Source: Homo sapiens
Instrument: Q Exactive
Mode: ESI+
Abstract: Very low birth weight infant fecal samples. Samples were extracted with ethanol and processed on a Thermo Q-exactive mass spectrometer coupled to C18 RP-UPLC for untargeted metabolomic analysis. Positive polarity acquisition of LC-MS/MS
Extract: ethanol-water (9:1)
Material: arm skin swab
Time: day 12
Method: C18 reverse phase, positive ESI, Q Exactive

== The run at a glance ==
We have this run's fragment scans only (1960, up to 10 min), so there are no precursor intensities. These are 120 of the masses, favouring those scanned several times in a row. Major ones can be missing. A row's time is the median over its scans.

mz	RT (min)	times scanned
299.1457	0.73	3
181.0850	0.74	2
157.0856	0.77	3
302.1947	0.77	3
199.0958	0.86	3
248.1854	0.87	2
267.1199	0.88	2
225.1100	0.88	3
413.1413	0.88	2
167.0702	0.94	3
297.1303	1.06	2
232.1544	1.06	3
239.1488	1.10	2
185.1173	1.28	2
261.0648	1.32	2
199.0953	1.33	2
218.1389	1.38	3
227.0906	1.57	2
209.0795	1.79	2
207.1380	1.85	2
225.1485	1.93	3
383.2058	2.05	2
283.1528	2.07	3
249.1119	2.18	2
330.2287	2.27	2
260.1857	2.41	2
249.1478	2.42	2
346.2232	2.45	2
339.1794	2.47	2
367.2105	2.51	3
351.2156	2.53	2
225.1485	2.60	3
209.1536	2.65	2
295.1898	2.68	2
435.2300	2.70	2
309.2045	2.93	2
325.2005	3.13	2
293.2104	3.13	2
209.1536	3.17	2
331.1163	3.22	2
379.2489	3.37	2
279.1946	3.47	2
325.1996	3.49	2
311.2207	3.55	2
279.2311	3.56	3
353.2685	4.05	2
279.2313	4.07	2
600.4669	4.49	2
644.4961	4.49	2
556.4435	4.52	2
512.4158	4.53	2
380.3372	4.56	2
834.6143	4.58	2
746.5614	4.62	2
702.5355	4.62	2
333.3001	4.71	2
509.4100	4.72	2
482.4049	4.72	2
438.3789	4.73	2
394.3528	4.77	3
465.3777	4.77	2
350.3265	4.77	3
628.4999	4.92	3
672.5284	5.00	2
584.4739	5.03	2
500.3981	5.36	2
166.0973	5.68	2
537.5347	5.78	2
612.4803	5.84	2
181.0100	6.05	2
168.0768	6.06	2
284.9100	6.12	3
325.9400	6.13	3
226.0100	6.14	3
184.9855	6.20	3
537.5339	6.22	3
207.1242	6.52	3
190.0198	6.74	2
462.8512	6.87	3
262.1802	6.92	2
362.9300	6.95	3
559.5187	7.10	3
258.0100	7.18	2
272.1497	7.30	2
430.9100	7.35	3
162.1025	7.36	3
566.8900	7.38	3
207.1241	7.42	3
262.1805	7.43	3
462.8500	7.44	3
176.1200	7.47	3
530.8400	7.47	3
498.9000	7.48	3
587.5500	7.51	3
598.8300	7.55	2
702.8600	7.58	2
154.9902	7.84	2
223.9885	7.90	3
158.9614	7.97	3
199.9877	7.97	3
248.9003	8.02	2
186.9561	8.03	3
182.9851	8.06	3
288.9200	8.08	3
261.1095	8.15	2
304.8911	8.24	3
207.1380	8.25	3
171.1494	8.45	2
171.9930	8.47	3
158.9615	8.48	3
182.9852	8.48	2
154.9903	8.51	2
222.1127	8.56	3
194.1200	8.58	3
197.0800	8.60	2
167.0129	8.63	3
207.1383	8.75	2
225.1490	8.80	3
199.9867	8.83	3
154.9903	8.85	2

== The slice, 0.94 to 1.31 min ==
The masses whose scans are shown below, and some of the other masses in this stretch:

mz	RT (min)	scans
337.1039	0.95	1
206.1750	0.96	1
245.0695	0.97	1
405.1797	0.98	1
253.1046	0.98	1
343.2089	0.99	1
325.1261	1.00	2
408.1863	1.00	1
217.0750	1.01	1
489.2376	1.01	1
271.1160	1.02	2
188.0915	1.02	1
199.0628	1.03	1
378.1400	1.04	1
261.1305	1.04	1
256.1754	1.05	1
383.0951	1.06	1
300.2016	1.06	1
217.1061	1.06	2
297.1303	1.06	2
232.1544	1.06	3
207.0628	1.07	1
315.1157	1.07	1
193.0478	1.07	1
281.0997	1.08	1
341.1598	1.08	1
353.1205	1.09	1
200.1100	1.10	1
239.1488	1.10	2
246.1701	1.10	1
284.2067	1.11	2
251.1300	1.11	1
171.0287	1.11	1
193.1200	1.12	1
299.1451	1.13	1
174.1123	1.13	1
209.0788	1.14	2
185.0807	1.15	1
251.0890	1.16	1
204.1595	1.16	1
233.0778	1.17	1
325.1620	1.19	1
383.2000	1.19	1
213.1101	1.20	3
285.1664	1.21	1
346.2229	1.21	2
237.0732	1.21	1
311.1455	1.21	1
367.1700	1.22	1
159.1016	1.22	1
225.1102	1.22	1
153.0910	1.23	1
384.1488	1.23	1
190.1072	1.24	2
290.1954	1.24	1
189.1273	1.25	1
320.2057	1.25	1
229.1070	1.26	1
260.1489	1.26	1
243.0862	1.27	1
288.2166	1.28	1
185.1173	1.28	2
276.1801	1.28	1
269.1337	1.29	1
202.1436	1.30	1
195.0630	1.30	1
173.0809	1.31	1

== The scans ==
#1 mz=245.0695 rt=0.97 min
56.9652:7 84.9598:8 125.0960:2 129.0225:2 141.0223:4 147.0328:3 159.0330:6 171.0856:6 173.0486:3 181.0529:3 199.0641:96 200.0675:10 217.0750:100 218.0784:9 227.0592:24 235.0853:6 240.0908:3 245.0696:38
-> Reads as metal adduct ion. (p = 0.85)

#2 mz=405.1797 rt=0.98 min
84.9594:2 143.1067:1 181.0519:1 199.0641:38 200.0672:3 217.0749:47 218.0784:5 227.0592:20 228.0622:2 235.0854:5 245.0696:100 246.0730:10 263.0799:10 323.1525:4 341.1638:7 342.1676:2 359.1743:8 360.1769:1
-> Ranked ion formulas (unconfirmed): C16H29N4O6S+, score 0.20.

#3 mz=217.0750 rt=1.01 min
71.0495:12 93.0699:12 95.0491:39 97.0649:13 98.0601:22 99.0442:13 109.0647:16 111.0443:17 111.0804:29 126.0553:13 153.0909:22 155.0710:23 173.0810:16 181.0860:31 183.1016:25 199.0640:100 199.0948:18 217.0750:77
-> Precursor loses H2O to 199.0640. Low-mass fragments fit 126.0553 C6H8NO2+, 111.0443 C6H7O2+, 93.0699 C7H9+, 71.0495 C4H7O+.

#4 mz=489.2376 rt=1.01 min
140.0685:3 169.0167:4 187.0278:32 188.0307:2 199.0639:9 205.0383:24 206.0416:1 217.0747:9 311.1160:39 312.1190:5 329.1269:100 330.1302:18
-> Ranked ion formulas (unconfirmed): C21H37N4O7S+, score 0.09.

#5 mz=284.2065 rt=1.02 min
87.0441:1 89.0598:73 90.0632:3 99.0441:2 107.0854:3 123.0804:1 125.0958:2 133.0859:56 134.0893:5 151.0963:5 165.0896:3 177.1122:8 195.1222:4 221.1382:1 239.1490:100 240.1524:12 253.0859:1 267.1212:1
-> Tentatively 3,6,9,12,15-Pentaoxaheptadecan-1-ol, CCOCCOCCOCCOCCOCCO (C12H26O6, [M+NH4]+). (p = 0.55).
Fragment ions:
  89.0598 C4H9O2+
  133.0859 C6H13O3+
  151.0963 C6H15O4+ loss of C6H15NO2
  195.1222 C8H19O5+ loss of C4H11NO
  239.1490 C10H23O6+ loss of C2H7N
Possible structures for C12H26O6 [M+NH4]+ (probability):
  3,6,9,12,15-Pentaoxaheptadecan-1-ol, CCOCCOCCOCCOCCOCCO, p=55%
  something else, p=45%

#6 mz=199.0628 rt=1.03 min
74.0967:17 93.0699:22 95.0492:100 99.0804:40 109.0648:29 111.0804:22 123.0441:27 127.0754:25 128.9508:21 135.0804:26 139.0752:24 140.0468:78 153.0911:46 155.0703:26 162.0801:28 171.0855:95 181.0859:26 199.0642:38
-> Low-mass fragments fit 93.0699 C7H9+.

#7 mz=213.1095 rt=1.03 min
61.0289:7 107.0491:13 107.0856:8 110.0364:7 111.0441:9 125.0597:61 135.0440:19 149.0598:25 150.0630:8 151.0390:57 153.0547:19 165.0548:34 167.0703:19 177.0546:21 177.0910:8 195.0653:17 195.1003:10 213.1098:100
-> Tentative composition C9H18NaO4+. The call may need more than this one scan. Some main peaks are unassigned, so the spectrum may be mixed.

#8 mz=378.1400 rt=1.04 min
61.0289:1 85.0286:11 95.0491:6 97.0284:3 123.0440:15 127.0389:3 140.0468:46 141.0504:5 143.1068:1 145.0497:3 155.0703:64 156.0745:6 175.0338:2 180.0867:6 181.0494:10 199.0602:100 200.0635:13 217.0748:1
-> [M+NH4]+ of C15H20O10: Glucosyringic acid, COc1cc(C(=O)O)cc(OC)c1OC1OC(CO)C(O)C(O)C1O, or an isomer much like it. (p = 0.94).
Fragment ions:
  85.0286 C4H5O2+
  95.0491 C6H7O+
  123.0440 C7H7O2+
  140.0468 C7H8O3+•
  155.0703 C8H11O3+
  180.0867 C6H14NO5+ loss of C9H10O5
  181.0494 C9H9O4+ loss of C6H15NO6
  199.0602 C9H11O5+ loss of C6H13NO5
Possible structures for C15H20O10 [M+NH4]+ (probability):
  Glucosyringic acid, COc1cc(C(=O)O)cc(OC)c1OC1OC(CO)C(O)C(O)C1O, p=40%
  Benzoic acid + 1O, 2MeO, O-Hex, COc1cc(C(=O)OC2OC(CO)C(O)C(O)C2O)cc(OC)c1O, p=12%
  something else, p=48%

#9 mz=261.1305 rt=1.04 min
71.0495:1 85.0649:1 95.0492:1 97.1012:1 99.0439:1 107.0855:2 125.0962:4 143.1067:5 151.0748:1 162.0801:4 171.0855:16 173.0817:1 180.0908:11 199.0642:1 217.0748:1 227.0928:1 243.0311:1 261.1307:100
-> The ion is C10H22NaO6+. This ion alone may not settle the call.

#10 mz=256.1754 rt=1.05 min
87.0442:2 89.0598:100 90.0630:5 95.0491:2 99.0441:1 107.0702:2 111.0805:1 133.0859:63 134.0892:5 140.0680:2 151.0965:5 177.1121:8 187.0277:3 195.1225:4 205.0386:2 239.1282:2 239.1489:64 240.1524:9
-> C10H22O6, seen as [M+NH4]+; assigned to pentaethylene glycol, OCCOCCOCCOCCOCCO. (p = 0.90).
Fragment ions:
  89.0598 C4H9O2+ from *CCOCCO
  133.0859 C6H13O3+ from *CCOCCOCCO
  151.0965 C6H15O4+ from *OCCOCCOCCO
  177.1121 C8H17O4+ from *CCOCCOCCOCCO
  239.1489 C10H23O6+ loss of NH3
Possible structures for C10H22O6 [M+NH4]+ (probability):
  pentaethylene glycol, OCCOCCOCCOCCOCCO, p=90%
  something else, p=10%

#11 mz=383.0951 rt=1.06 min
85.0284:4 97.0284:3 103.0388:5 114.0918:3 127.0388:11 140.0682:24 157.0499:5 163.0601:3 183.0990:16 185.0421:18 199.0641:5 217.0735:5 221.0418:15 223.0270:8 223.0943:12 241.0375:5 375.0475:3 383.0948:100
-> Elutes with scan 8, and the two masses fit one molecule, C15H20O10, as [M+NH4]+ there and [M+Na]+ here. So this ion is probably C15H20NaO10+.
Fragment ions:
  85.0284 C4H5O2+
  97.0284 C5H5O2+
  103.0388 C4H7O3+
  127.0388 C6H7O3+
  157.0499 C7H9O4+
  163.0601 C6H11O5+
  183.0990 C8H16NaO3+ loss of C7H4O7
  185.0421 C6H10NaO5+ loss of C9H10O5
  221.0418 C9H10NaO5+ loss of C6H10O5
  223.0943 C10H16NaO4+ loss of C5H4O6
  383.0948 C15H20NaO10+ (precursor)
Possible structures for C15H20O10 [M+Na]+ (probability):
  Glucosyringic acid, COc1cc(C(=O)O)cc(OC)c1OC1OC(CO)C(O)C(O)C1O, p=6%
  Benzoic acid + 1O, 2MeO, O-Hex, COc1cc(C(=O)OC2OC(CO)C(O)C(O)C2O)cc(OC)c1O, p=4%
  something else, p=90%

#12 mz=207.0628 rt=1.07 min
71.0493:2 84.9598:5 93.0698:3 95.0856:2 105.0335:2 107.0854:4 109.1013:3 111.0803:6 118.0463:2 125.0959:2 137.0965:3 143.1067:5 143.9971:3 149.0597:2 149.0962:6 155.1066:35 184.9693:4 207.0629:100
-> Tentative composition C9H12NaO4+.

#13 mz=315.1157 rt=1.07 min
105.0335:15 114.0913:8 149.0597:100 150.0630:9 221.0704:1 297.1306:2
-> Ranked ion formulas (unconfirmed): C11H20N2NaO7+, score 0.08.

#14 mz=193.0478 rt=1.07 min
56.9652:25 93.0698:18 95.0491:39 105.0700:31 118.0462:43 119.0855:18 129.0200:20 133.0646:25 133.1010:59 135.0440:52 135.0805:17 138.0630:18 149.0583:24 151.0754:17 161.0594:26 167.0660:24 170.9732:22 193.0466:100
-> Tentative composition C8H10NaO4+. Some main peaks are unassigned, so the spectrum may be mixed.

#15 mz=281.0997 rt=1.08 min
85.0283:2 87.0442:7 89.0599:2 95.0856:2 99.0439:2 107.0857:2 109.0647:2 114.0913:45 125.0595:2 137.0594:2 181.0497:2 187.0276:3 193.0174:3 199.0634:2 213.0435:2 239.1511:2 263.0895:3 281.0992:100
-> Tentative composition C12H18NaO6+. This scan alone may not settle the call.

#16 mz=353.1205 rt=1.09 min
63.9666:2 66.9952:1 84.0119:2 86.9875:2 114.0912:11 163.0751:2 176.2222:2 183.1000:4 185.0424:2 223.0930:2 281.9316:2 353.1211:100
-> Tentative composition C15H22NaO8+. This scan alone may not settle the call.

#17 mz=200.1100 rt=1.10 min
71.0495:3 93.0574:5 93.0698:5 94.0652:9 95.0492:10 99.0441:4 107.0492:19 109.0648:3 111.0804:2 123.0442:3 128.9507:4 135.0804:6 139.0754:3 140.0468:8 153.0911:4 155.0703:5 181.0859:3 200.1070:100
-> Ranked ion formulas (unconfirmed): C10H18NOS+, score 0.70. Under C10H18NOS+: peaks explained: 135.0804 C9H11O+, 111.0804 C7H11O+, 109.0648 C7H9O+, 107.0492 C7H7O+, 95.0492 C6H7O+, 94.0652 C6H8N+, 93.0698 C7H9+, 71.0495 C4H7O+.

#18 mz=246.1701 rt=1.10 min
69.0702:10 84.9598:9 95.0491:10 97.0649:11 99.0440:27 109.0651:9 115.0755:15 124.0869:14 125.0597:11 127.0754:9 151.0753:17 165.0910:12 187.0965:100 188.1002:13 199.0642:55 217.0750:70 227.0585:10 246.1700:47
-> Ion C12H24NO4+, likely [M]+ of C12H24NO4; structure open. (p = 0.78).
Fragment ions:
  69.0702 C5H9+ loss of C7H15NO4
  95.0491 C6H7O+
  97.0649 C6H9O+ loss of C6H15NO3
  99.0440 C5H7O2+ loss of C7H17NO2
  109.0651 C7H9O+
  115.0755 C6H11O2+ loss of C6H13NO2
  125.0597 C7H9O2+
  127.0754 C7H11O2+ loss of C5H13NO2
  151.0753 C9H11O2+
  165.0910 C10H13O2+
  187.0965 C9H15O4+ loss of C3H9N
  246.1700 C12H24NO4+ (precursor)
Possible structures for C12H24NO4 [M]+ (probability):
  2-(6-carboxyhexanoyloxy)ethyl-trimethylazanium, C[N+](C)(C)CCOC(=O)CCCCCC(=O)O (in silico), p=12%
  something else, p=88%

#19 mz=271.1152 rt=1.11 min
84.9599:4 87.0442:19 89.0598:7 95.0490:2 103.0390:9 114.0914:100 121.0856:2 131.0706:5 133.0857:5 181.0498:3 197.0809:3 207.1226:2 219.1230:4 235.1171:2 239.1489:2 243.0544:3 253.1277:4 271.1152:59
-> Tentative composition C11H20NaO6+. This scan alone may not settle the call. Some main peaks are unassigned, so the spectrum may be mixed.

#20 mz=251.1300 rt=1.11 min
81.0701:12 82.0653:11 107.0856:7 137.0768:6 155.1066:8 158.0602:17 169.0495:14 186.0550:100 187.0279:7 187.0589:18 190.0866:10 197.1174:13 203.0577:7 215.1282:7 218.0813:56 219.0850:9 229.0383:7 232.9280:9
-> Low-mass fragments fit 107.0856 C8H11+, 82.0653 C5H8N+, 81.0701 C6H9+.

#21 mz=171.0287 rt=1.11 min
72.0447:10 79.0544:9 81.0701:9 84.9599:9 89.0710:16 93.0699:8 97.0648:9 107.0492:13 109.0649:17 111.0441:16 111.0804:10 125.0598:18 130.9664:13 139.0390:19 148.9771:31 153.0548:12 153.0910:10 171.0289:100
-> Tentative composition C7H7O5+. This scan alone may not settle the call.

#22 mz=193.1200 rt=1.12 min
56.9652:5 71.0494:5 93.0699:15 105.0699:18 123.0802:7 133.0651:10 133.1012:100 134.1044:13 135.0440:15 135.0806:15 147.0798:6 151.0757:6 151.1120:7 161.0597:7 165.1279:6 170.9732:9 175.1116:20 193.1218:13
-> Ion C12H17O2+, likely [M+H]+ of C12H16O2; structure open. (p = 0.70).
Fragment ions:
  71.0494 C4H7O+ loss of C8H10O
  93.0699 C7H9+ loss of C5H8O2
  105.0699 C8H9+ loss of C4H8O2
  133.0651 C9H9O+ loss of C3H8O
  133.1012 C10H13+ loss of C2H4O2
  135.0440 C8H7O2+ loss of C4H10
  135.0806 C9H11O+ loss of C3H6O
  147.0798 C10H11O+ loss of C2H6O
  151.0757 C9H11O2+ loss of C3H6
  151.1120 C10H15O+ loss of C2H2O
  165.1279 C11H17O+ loss of CO
  175.1116 C12H15O+ loss of H2O
  193.1218 C12H17O2+ (precursor)

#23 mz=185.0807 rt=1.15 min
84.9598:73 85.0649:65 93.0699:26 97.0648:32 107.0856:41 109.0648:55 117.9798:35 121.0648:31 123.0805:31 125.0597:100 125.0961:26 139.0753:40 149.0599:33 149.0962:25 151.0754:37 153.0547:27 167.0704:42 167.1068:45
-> Ion C9H13O4+, likely [M+H]+ of C9H12O4; structure open. (p = 0.79).
Fragment ions:
  85.0649 C5H9O+ loss of C4H4O3
  93.0699 C7H9+ loss of C2H4O4
  97.0648 C6H9O+ loss of C3H4O3
  107.0856 C8H11+ loss of CH2O4
  109.0648 C7H9O+ loss of C2H4O3
  121.0648 C8H9O+ loss of CH2O2 + H2O
  125.0597 C7H9O2+ loss of C2H4O2
  139.0753 C8H11O2+ loss of CH2O2
  149.0599 C9H9O2+ loss of 2 H2O
  153.0547 C8H9O3+ loss of CH4O
  167.0704 C9H11O3+ loss of H2O

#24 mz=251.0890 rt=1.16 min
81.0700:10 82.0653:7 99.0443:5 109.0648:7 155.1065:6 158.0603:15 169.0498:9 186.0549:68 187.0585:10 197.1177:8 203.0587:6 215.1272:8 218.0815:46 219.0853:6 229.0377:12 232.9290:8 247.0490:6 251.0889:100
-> Tentative composition C11H16NaO5+. This scan alone may not settle the call.

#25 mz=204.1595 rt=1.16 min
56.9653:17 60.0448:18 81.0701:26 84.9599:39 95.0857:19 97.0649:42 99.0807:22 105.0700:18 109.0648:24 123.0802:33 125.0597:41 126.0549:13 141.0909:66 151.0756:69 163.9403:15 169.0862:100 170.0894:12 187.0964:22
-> Tentative composition C10H22NO3+.

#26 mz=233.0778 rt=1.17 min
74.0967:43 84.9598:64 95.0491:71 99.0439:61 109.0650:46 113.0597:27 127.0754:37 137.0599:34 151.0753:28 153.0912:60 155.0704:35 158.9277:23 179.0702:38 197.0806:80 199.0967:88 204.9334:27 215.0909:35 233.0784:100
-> Ion C11H14NaO4+, likely [M+Na]+ of C11H14O4; structure open. (p = 0.71).
Fragment ions:
  95.0491 C6H7O+ loss of C5H7NaO3
  99.0439 C5H7O2+ loss of C6H7NaO2
  109.0650 C7H9O+ loss of C4H5NaO3
  113.0597 C6H9O2+ loss of C5H5NaO2
  127.0754 C7H11O2+ loss of C4H3NaO2
  137.0599 C8H9O2+ loss of C3H5NaO2
  151.0753 C9H11O2+ loss of C2H3NaO2
  153.0912 C9H13O2+ loss of C2HNaO2
  155.0704 C8H11O3+ loss of C3H3NaO
  179.0702 C10H11O3+ loss of CH3NaO
  197.0806 C10H13O4+ loss of CHNa
  233.0784 C11H14NaO4+ (precursor)

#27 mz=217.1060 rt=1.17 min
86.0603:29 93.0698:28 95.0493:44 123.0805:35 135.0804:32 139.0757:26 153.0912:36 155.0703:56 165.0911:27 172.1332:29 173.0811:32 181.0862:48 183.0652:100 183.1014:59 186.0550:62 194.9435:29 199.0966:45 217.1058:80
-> Tentative composition C10H17O5+. This scan alone may not settle the call. (p = 0.86).
Fragment ions:
  93.0698 C7H9+ loss of C3H8O5
  95.0493 C6H7O+ loss of C4H10O4
  135.0804 C9H11O+
  139.0757 C8H11O2+ loss of C2H6O3
  153.0912 C9H13O2+ loss of CH2O2 + H2O
  155.0703 C8H11O3+ loss of C2H6O2
  173.0811 C8H13O4+ loss of C2H4O
  181.0862 C10H13O3+ loss of 2 H2O
  183.0652 C9H11O4+
  199.0966 C10H15O4+ loss of H2O
  217.1058 C10H17O5+ (precursor)

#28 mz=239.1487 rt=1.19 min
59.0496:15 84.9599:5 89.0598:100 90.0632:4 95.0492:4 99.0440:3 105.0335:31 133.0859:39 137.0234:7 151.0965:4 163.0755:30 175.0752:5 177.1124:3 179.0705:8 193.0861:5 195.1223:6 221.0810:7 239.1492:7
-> Elutes with scan 10, and together they fit one molecule, C10H22O6, as [M+NH4]+ there and [M+H]+ here. Likely pentaethylene glycol, OCCOCCOCCOCCOCCO or a close isomer (C10H22O6, [M+H]+). (p = 0.71).
Fragment ions:
  59.0496 C3H7O+ loss of C7H16O5
  89.0598 C4H9O2+ loss of C6H14O4
  105.0335 C7H5O+
  133.0859 C6H13O3+ loss of C4H10O3
  195.1223 C8H19O5+ loss of C2H4O
  239.1492 C10H23O6+ (precursor)
Possible structures for C10H22O6 [M+H]+ (probability):
  pentaethylene glycol, OCCOCCOCCOCCOCCO, p=44%
  something else, p=56%

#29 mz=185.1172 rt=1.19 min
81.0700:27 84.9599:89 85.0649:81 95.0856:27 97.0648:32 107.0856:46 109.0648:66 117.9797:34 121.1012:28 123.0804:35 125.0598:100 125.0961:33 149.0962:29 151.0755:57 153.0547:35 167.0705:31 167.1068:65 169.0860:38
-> Ion C10H17O3+, likely [M+H]+ of C10H16O3; structure open. (p = 0.83).
Fragment ions:
  81.0700 C6H9+ loss of C4H8O3
  85.0649 C5H9O+ loss of C5H8O2
  95.0856 C7H11+ loss of C3H6O3
  97.0648 C6H9O+ loss of C4H8O2
  107.0856 C8H11+ loss of C2H6O3
  109.0648 C7H9O+ loss of C3H8O2
  121.1012 C9H13+ loss of CH2O2 + H2O
  125.0598 C7H9O2+ loss of C3H8O
  125.0961 C8H13O+ loss of C2H4O2
  149.0962 C10H13O+ loss of 2 H2O
  151.0755 C9H11O2+
  167.1068 C10H15O2+ loss of H2O
  169.0860 C9H13O3+ loss of CH4

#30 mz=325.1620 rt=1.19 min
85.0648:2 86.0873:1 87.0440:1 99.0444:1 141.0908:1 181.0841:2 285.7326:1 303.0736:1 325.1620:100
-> Tentative composition C15H26NaO6+. (p = 0.80).
Fragment ions:
  85.0648 C5H9O+
  87.0440 C4H7O2+
  99.0444 C5H7O2+
  141.0908 C8H13O2+ loss of C7H13NaO4
  181.0841 C8H14NaO3+ loss of C7H12O3
  325.1620 C15H26NaO6+ (precursor)

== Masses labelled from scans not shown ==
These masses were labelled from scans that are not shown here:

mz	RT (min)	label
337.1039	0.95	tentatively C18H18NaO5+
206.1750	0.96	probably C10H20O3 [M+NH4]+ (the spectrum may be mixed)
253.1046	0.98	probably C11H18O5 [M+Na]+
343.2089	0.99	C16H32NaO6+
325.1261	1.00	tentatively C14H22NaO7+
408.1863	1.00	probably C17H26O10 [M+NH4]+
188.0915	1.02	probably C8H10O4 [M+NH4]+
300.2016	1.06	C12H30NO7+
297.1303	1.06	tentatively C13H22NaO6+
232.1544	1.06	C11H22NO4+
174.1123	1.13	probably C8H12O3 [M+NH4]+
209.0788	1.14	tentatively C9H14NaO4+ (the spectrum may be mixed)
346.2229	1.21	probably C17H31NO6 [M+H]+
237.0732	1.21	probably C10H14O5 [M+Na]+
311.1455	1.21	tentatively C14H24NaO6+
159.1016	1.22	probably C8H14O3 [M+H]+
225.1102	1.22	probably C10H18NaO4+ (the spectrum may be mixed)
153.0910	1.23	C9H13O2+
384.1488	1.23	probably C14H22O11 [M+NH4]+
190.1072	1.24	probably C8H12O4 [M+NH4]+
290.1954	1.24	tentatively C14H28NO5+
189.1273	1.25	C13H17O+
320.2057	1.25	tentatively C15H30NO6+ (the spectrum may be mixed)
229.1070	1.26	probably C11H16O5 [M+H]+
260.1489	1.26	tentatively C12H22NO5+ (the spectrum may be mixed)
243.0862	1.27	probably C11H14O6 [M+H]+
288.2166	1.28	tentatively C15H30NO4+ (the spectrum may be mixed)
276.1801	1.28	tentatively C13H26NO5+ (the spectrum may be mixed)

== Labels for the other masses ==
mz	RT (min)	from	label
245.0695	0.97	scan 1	probably a metal adduct ion
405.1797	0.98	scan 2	not assigned
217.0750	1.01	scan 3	not assigned
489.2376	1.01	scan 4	not assigned
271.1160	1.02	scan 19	tentatively C11H20NaO6+ (the spectrum may be mixed)
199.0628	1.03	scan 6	not assigned
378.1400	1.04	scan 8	Glucosyringic acid or an isomer, C15H20O10 [M+NH4]+
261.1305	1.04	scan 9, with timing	probably [M+Na]+ of the molecule that gives 239.1488 (likely pentaethylene glycol or an isomer), usually a lab contaminant
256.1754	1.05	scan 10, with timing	probably [M+NH4]+ of the molecule that gives 239.1488 (likely pentaethylene glycol or an isomer), usually a lab contaminant
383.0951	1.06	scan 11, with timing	probably [M+Na]+ of the molecule that gives 378.1400 (Glucosyringic acid or an isomer)
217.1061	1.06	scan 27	tentatively C10H17O5+
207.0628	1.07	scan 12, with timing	probably [M+Na]+ of the molecule that gives 185.0807 (C9H12O4)
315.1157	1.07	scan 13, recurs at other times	not assigned (perhaps background, or a peak's tail)
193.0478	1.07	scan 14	tentatively C8H10NaO4+ (the spectrum may be mixed)
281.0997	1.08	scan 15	tentatively C12H18NaO6+
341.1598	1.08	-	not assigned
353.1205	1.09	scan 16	tentatively C15H22NaO8+
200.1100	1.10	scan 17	not assigned
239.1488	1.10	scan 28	likely pentaethylene glycol or an isomer, C10H22O6 [M+H]+, usually a lab contaminant
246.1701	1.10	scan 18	probably C12H24NO4 [M]+
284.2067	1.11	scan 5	tentatively 3,6,9,12,15-Pentaoxaheptadecan-1-ol, C12H26O6 [M+NH4]+, usually a lab contaminant
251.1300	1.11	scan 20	not assigned
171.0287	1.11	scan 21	tentatively C7H7O5+
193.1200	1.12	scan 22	probably C12H16O2 [M+H]+
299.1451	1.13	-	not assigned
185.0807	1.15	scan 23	probably C9H12O4 [M+H]+
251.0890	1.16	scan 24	tentatively C11H16NaO5+
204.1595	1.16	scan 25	tentatively C10H22NO3+
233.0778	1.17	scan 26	probably C11H14O4 [M+Na]+
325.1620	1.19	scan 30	tentatively C15H26NaO6+
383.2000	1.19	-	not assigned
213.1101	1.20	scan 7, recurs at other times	tentatively C9H18NaO4+ (the spectrum may be mixed) (perhaps background, or a peak's tail)
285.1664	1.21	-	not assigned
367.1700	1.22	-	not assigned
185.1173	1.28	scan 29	probably C10H16O3 [M+H]+
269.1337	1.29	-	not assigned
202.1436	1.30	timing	probably [M+NH4]+ of the molecule that gives 185.1173 (C10H16O3)
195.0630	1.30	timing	probably [M+Na]+ of the molecule that gives 190.1072 (C8H12O4)
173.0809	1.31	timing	probably [M+H]+ of the molecule that gives 190.1072 (C8H12O4)

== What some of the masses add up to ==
- At 1.04 min, 2 masses probably come from one molecule, Glucosyringic acid or an isomer (C15H20O10): 378.1400 [M+NH4]+ and 383.0951 [M+Na]+.
- At 1.10 min, 3 masses probably come from one molecule, likely pentaethylene glycol or an isomer (C10H22O6), usually a lab contaminant: 239.1488 [M+H]+, 261.1305 [M+Na]+ and 256.1754 [M+NH4]+.
- At 1.15 min, 2 masses probably come from one molecule, C9H12O4: 185.0807 [M+H]+ and 207.0628 [M+Na]+.
- At 1.24 min, 3 masses probably come from one molecule, C8H12O4: 190.1072 [M+NH4]+, 173.0809 [M+H]+ and 195.0630 [M+Na]+.
- At 1.28 min, 2 masses probably come from one molecule, C10H16O3: 185.1173 [M+H]+ and 202.1436 [M+NH4]+.